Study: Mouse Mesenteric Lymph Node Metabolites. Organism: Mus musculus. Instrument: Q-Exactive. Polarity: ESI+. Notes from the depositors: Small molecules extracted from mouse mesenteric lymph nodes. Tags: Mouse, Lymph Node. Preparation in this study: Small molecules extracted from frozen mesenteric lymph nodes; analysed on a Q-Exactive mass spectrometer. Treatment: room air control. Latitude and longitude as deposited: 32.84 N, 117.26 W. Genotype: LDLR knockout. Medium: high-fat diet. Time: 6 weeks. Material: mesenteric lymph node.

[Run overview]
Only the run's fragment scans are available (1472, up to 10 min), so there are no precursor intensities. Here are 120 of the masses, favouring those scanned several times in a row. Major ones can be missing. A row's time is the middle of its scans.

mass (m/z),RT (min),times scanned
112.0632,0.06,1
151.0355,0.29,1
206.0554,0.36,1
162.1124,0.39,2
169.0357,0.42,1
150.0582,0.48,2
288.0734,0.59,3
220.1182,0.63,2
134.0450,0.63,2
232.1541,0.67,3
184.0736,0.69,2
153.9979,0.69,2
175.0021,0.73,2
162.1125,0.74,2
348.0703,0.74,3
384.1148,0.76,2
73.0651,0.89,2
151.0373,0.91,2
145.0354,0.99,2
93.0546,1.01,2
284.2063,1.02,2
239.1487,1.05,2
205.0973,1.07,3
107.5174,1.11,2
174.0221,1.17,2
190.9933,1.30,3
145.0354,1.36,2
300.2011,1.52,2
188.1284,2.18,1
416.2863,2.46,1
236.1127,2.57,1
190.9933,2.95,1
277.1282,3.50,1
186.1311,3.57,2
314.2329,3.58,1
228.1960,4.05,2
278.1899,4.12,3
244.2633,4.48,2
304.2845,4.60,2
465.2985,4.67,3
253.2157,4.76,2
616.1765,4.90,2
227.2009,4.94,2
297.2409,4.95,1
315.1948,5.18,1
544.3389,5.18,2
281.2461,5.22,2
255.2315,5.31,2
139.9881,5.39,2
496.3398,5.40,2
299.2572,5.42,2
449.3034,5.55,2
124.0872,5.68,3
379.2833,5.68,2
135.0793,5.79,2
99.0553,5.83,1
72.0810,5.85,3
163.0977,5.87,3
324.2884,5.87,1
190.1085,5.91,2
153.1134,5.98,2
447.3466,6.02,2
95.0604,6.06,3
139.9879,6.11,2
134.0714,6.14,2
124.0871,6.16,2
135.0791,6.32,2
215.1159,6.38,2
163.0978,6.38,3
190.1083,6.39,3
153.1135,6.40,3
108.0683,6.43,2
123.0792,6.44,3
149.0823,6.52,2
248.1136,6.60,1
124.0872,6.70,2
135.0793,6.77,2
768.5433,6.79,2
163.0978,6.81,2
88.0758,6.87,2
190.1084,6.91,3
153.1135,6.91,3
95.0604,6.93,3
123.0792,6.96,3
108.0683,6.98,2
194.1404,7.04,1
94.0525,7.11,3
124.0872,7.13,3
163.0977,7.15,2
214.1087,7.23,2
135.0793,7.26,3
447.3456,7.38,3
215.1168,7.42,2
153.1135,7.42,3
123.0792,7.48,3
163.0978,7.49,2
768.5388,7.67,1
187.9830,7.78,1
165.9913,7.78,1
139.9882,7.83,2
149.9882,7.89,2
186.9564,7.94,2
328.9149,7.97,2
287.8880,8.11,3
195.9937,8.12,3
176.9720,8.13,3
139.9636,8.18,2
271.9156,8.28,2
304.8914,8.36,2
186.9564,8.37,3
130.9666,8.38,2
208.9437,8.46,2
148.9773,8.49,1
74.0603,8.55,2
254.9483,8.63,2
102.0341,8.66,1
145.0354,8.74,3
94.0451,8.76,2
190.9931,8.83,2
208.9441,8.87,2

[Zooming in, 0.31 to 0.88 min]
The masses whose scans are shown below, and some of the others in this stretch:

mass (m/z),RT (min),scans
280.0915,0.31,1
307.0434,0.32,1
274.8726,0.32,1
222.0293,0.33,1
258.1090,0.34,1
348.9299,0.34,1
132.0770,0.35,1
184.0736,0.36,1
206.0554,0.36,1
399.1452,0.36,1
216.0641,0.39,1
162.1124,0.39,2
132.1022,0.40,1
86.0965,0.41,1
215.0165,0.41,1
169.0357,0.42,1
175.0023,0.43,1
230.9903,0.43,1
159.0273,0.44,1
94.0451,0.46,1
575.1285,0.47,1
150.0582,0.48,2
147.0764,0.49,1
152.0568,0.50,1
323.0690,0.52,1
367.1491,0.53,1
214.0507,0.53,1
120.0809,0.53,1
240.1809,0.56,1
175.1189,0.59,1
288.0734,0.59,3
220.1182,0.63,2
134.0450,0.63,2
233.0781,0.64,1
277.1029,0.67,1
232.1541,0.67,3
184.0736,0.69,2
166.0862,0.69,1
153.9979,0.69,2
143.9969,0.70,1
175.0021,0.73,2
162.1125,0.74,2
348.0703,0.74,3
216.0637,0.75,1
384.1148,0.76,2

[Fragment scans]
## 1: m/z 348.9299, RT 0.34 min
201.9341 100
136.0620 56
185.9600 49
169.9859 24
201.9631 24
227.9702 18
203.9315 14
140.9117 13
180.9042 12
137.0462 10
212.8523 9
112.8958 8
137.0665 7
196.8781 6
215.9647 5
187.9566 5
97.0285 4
Likely inorganic or metal-containing ion. Confidence 0.80.

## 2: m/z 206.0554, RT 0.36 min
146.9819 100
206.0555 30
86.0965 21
[M+Na]+ of C5H14NO4P, probably Phosphocholine, C[N+](C)(C)CCOP(=O)([O-])O. Confidence 0.87. Likely class: Organic phosphoric acids and derivatives.
Assigned peaks:
- 206.0555 = precursor
- 146.9819 = C2H5NaO4P+
- 86.0965 = C5H12N+
Chance of each structure for C5H14NO4P [M+Na]+:
- Phosphocholine, C[N+](C)(C)CCOP(=O)([O-])O: 0.87
- something else: 0.13

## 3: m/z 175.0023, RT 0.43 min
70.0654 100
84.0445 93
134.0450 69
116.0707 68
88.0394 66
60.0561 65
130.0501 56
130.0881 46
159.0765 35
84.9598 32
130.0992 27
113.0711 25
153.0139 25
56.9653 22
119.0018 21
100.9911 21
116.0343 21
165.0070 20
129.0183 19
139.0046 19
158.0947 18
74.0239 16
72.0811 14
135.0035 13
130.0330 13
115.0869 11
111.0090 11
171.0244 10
No confident formula. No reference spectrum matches.

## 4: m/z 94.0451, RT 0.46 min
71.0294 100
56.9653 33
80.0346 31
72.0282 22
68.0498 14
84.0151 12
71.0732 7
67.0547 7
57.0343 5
No confident formula. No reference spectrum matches.

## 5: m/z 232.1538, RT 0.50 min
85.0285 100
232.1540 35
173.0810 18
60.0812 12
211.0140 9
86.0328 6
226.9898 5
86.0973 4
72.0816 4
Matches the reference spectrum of CAR 4:0: C11H21NO4, ion [M+H]+. (acylcarnitine).
Assigned peaks:
- 232.1540 = precursor
- 173.0810 = C8H13O4+
- 85.0285 = C4H5O2+
- 60.0812 = C3H10N+

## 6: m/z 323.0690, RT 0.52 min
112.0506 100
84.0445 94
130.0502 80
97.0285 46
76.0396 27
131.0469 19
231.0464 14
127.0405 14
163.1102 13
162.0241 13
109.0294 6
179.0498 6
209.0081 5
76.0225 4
Fragments with one fitting formula: 130.0502 C5H8NO3+, 109.0294 C6H5O2+, 84.0445 C4H6NO+, 76.0396 C2H6NO2+. Possible markers: 84.0445 (glutamate or glutamine fragment). No confident formula. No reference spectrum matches.

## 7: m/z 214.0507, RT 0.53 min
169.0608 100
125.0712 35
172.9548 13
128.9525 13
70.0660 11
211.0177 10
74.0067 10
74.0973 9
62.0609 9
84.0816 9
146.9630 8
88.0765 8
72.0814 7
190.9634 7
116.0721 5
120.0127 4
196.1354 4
Fragments with one fitting formula: 125.0712 C6H9N2O+, 62.0609 C2H8NO+. No confident formula. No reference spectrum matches.

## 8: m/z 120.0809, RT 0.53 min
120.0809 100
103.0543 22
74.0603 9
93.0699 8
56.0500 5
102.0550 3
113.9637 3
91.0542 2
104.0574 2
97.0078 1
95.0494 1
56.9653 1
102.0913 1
Composition C8H10N+; not identified further. Confidence 1.00.
Assigned peaks:
- 120.0809 = precursor
- 103.0543 = C8H7+
- 93.0699 = C7H9+
- 91.0542 = C7H7+
- 56.0500 = C3H6N+

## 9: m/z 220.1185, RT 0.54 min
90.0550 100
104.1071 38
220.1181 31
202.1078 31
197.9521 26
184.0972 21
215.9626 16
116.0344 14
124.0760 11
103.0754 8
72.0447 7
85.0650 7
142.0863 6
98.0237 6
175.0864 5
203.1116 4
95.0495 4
Tentative: pantothenic acid (C9H17NO5, [M+H]+), CC(C)(CO)C(O)C(=O)NCCC(=O)O, or a close isomer. Compound class: Organic oxygen compounds / Organooxygen compounds.
Assigned peaks:
- 220.1181 = precursor
- 202.1078 = C9H16NO4+
- 184.0972 = C9H14NO3+
- 142.0863 = C7H12NO2+
- 124.0760 = C7H10NO+
- 116.0344 = C4H6NO3+
- 103.0754 = C5H11O2+
- 98.0237 = C4H4NO2+
- 95.0495 = C6H7O+
- 90.0550 = C3H8NO2+
- 85.0650 = C5H9O+
- 72.0447 = C3H6NO+

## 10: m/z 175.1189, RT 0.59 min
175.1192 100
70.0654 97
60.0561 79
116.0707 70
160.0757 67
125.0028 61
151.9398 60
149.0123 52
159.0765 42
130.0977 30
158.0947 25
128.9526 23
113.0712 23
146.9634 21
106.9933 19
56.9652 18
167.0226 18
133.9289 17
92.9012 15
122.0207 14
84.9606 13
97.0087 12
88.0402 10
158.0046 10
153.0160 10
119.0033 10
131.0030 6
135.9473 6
[M+H]+ of C6H14N4O2, probably Arginine, NC(N)=NCCCC(N)C(=O)O. Much of the strong signal is not assigned to this ion.

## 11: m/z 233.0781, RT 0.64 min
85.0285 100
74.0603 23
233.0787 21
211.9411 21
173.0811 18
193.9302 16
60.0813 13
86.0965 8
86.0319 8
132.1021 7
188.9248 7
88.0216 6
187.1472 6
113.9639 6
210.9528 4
Fragments with one fitting formula: 86.0965 C5H12N+, 85.0285 C4H5O2+, 74.0603 C3H8NO+, 60.0813 C3H10N+. Possible markers: 85.0285 (the acylcarnitine marker). No confident formula. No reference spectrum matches.

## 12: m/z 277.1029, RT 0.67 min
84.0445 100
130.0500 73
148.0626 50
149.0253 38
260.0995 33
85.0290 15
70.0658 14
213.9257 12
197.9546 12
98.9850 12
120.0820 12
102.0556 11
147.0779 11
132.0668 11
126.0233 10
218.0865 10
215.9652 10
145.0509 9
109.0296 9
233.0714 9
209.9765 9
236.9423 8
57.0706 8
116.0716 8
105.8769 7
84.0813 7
[M+H]+ of C10H16N2O7, probably .gamma.-Glutamyl-L-glutamic Acid, NC(CCC(=O)NC(CCC(=O)O)C(=O)O)C(=O)O. Confidence 0.77. Likely class: Carboxylic acids and derivatives. This scan alone may not settle the call.
Assigned peaks:
- 260.0995 = C10H16N2O6+•
- 148.0626 = C8H8N2O+•
- 130.0500 = C5H8NO3+ (*C(=O)CCC(N)C(=O)O)
- 116.0716 = C5H10NO2+
- 102.0556 = C4H8NO2+ (*CCC(N)C(=O)O)
- 85.0290 = C4H5O2+
- 84.0813 = C5H10N+
- 84.0445 = C4H6NO+
- 70.0658 = C4H8N+
- 57.0706 = C4H9+
Chance of each structure for C10H16N2O7 [M+H]+:
- .gamma.-Glutamyl-L-glutamic Acid, NC(CCC(=O)NC(CCC(=O)O)C(=O)O)C(=O)O: 0.77
- Glu-glu, NC(CCC(=O)O)C(=O)NC(CCC(=O)O)C(=O)O: 0.05
- something else: 0.18

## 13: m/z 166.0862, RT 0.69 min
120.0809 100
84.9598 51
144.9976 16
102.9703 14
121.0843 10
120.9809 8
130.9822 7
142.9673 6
[M+H]+ of C9H11NO2, probably Phenylalanine, NC(Cc1ccccc1)C(=O)O. Confidence 0.88. Likely class: Carboxylic acids and derivatives.
Assigned peaks:
- 120.0809 = C8H10N+ phenylalanine immonium
Chance of each structure for C9H11NO2 [M+H]+:
- Phenylalanine, NC(Cc1ccccc1)C(=O)O: 0.88
- something else: 0.12

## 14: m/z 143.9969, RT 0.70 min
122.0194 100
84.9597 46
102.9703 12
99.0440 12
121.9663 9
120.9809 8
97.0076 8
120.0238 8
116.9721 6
Likely inorganic or metal-containing ion. This scan alone may not settle the call. Confidence 0.78.

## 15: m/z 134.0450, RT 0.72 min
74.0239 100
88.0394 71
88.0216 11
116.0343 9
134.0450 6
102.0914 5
Best structure, with high confidence: Aspartic acid, NC(CC(=O)O)C(=O)O (C4H7NO4, [M+H]+). Confidence 0.96. Likely class: Carboxylic acids and derivatives.
Assigned peaks:
- 134.0450 = precursor
- 116.0343 = C4H6NO3+
- 88.0394 = C3H6NO2+
- 74.0239 = C2H4NO2+
Chance of each structure for C4H7NO4 [M+H]+:
- Aspartic acid, NC(CC(=O)O)C(=O)O: 0.96
- something else: 0.04

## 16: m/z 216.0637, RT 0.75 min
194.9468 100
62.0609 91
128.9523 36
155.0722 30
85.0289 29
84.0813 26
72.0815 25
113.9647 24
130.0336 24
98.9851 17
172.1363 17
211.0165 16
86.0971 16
Ion formula probably C5H15NO6P+. This scan alone may not settle the call.

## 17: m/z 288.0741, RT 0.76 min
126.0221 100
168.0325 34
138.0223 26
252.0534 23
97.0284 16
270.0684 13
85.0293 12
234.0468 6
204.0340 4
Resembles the [M+H]+ spectrum of a known compound (O=S(=O)(O)CCNCC(O)C(O)C(O)CO, m/z 260.0798); the precursor differs by +CO. Likely C8H17NO8S, observed as [M+H]+. The formula is firmer than the structure.
Assigned peaks:
- 252.0534 = C8H14NO6S+
- 168.0325 = C4H10NO4S+
- 138.0223 = C3H8NO3S+
- 126.0221 = C2H8NO3S+
- 97.0284 = C5H5O2+

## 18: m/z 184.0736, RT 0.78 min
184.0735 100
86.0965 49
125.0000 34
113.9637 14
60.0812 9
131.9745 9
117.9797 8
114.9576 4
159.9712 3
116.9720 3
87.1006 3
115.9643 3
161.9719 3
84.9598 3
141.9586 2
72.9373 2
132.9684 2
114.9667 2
Level 2: Phosphocholine | C5H14NO4P | [M+H]+ | C[N+](C)(C)CCOP(=O)([O-])O. (Organic nitrogen compounds / Organonitrogen compounds).
Assigned peaks:
- 184.0735 = precursor
- 125.0000 = C2H6O4P+
- 86.0965 = C5H12N+
- 60.0812 = C3H10N+ protonated trimethylamine

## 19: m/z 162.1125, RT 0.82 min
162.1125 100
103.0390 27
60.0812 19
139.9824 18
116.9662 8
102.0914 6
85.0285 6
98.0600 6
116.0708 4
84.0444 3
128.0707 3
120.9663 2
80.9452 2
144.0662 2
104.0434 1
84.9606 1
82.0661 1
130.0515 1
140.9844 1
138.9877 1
Composition C7H16NO3+; not identified further. Confidence 1.00.
Assigned peaks:
- 162.1125 = precursor
- 128.0707 = C6H10NO2+
- 116.0708 = C5H10NO2+
- 103.0390 = C4H7O3+
- 102.0914 = C5H12NO+
- 98.0600 = C5H8NO+
- 85.0285 = C4H5O2+
- 84.0444 = C4H6NO+
- 82.0661 = C5H8N+
- 60.0812 = C3H10N+

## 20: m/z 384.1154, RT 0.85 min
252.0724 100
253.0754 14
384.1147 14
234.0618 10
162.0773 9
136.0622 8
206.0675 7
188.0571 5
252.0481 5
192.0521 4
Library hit: S-N6-succinyladenosine; C14H17N5O8; [M+H]+; OC(=O)CC(Nc1ncnc2c1ncn2C1OC(CO)C(O)C1O)C(=O)O. Belongs to Purine nucleosides.
Assigned peaks:
- 384.1147 = precursor
- 252.0724 = C9H10N5O4+ (*n1cnc2c(NC(CC(=O)O)C(=O)O)ncnc21)
- 206.0675 = C8H8N5O2+
- 192.0521 = C7H6N5O2+
- 188.0571 = C8H6N5O+
- 162.0773 = C7H8N5+
- 136.0622 = C5H6N5+ protonated adenine

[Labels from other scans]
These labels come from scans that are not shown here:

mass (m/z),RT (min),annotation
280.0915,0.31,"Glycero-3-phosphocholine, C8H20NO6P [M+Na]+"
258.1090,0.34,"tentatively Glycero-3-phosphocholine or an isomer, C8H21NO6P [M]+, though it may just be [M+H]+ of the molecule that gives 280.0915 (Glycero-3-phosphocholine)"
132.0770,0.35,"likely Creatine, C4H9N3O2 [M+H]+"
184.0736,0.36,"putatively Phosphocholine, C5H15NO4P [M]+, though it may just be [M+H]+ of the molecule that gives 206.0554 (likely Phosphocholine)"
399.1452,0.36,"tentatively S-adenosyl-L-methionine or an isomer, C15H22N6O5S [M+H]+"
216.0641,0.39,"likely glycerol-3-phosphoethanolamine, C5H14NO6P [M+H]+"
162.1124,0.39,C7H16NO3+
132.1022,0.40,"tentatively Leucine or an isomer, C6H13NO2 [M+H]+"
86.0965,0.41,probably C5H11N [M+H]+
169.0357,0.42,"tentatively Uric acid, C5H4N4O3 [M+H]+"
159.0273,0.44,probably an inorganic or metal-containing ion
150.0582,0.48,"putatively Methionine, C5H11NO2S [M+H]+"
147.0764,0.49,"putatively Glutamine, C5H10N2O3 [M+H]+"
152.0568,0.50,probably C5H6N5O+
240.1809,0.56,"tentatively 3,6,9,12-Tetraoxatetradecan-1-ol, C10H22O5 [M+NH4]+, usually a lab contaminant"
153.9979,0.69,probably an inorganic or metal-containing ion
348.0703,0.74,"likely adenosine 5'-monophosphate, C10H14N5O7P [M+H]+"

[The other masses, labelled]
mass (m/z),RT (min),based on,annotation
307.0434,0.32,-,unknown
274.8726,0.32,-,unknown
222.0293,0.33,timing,probably [M+K]+ of the molecule that gives 206.0554 (likely Phosphocholine)
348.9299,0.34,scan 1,probably an inorganic or metal-containing ion
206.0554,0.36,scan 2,"likely Phosphocholine, C5H14NO4P [M+Na]+"
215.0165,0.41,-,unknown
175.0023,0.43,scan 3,unknown
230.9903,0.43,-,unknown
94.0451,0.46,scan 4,unknown
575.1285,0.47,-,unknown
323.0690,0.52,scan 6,unknown
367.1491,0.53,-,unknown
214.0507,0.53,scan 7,unknown
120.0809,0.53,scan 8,C8H10N+
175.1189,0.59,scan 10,"likely Arginine, C6H14N4O2 [M+H]+ (the spectrum may be mixed)"
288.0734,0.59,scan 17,probably C8H17NO8S [M+H]+
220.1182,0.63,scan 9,"tentatively pantothenic acid or an isomer, C9H17NO5 [M+H]+"
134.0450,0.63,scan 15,"Aspartic acid, C4H7NO4 [M+H]+"
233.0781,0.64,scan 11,unknown
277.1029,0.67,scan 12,"likely .gamma.-Glutamyl-L-glutamic Acid, C10H16N2O7 [M+H]+"
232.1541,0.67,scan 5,"putatively CAR 4:0, C11H21NO4 [M+H]+"
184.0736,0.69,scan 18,"putatively Phosphocholine, C5H14NO4P [M+H]+"
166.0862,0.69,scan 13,"likely Phenylalanine, C9H11NO2 [M+H]+"
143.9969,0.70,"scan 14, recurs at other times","probably an inorganic or metal-containing ion (perhaps background, or a peak's tail)"
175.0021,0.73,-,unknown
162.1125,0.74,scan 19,C7H16NO3+
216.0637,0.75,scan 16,tentatively C5H15NO6P+
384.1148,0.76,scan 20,"putatively S-N6-succinyladenosine, C14H17N5O8 [M+H]+"

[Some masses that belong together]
- At 0.36 min, 2 masses probably come from one molecule, likely Phosphocholine (C5H14NO4P): 206.0554 [M+Na]+ and 222.0293 [M+K]+.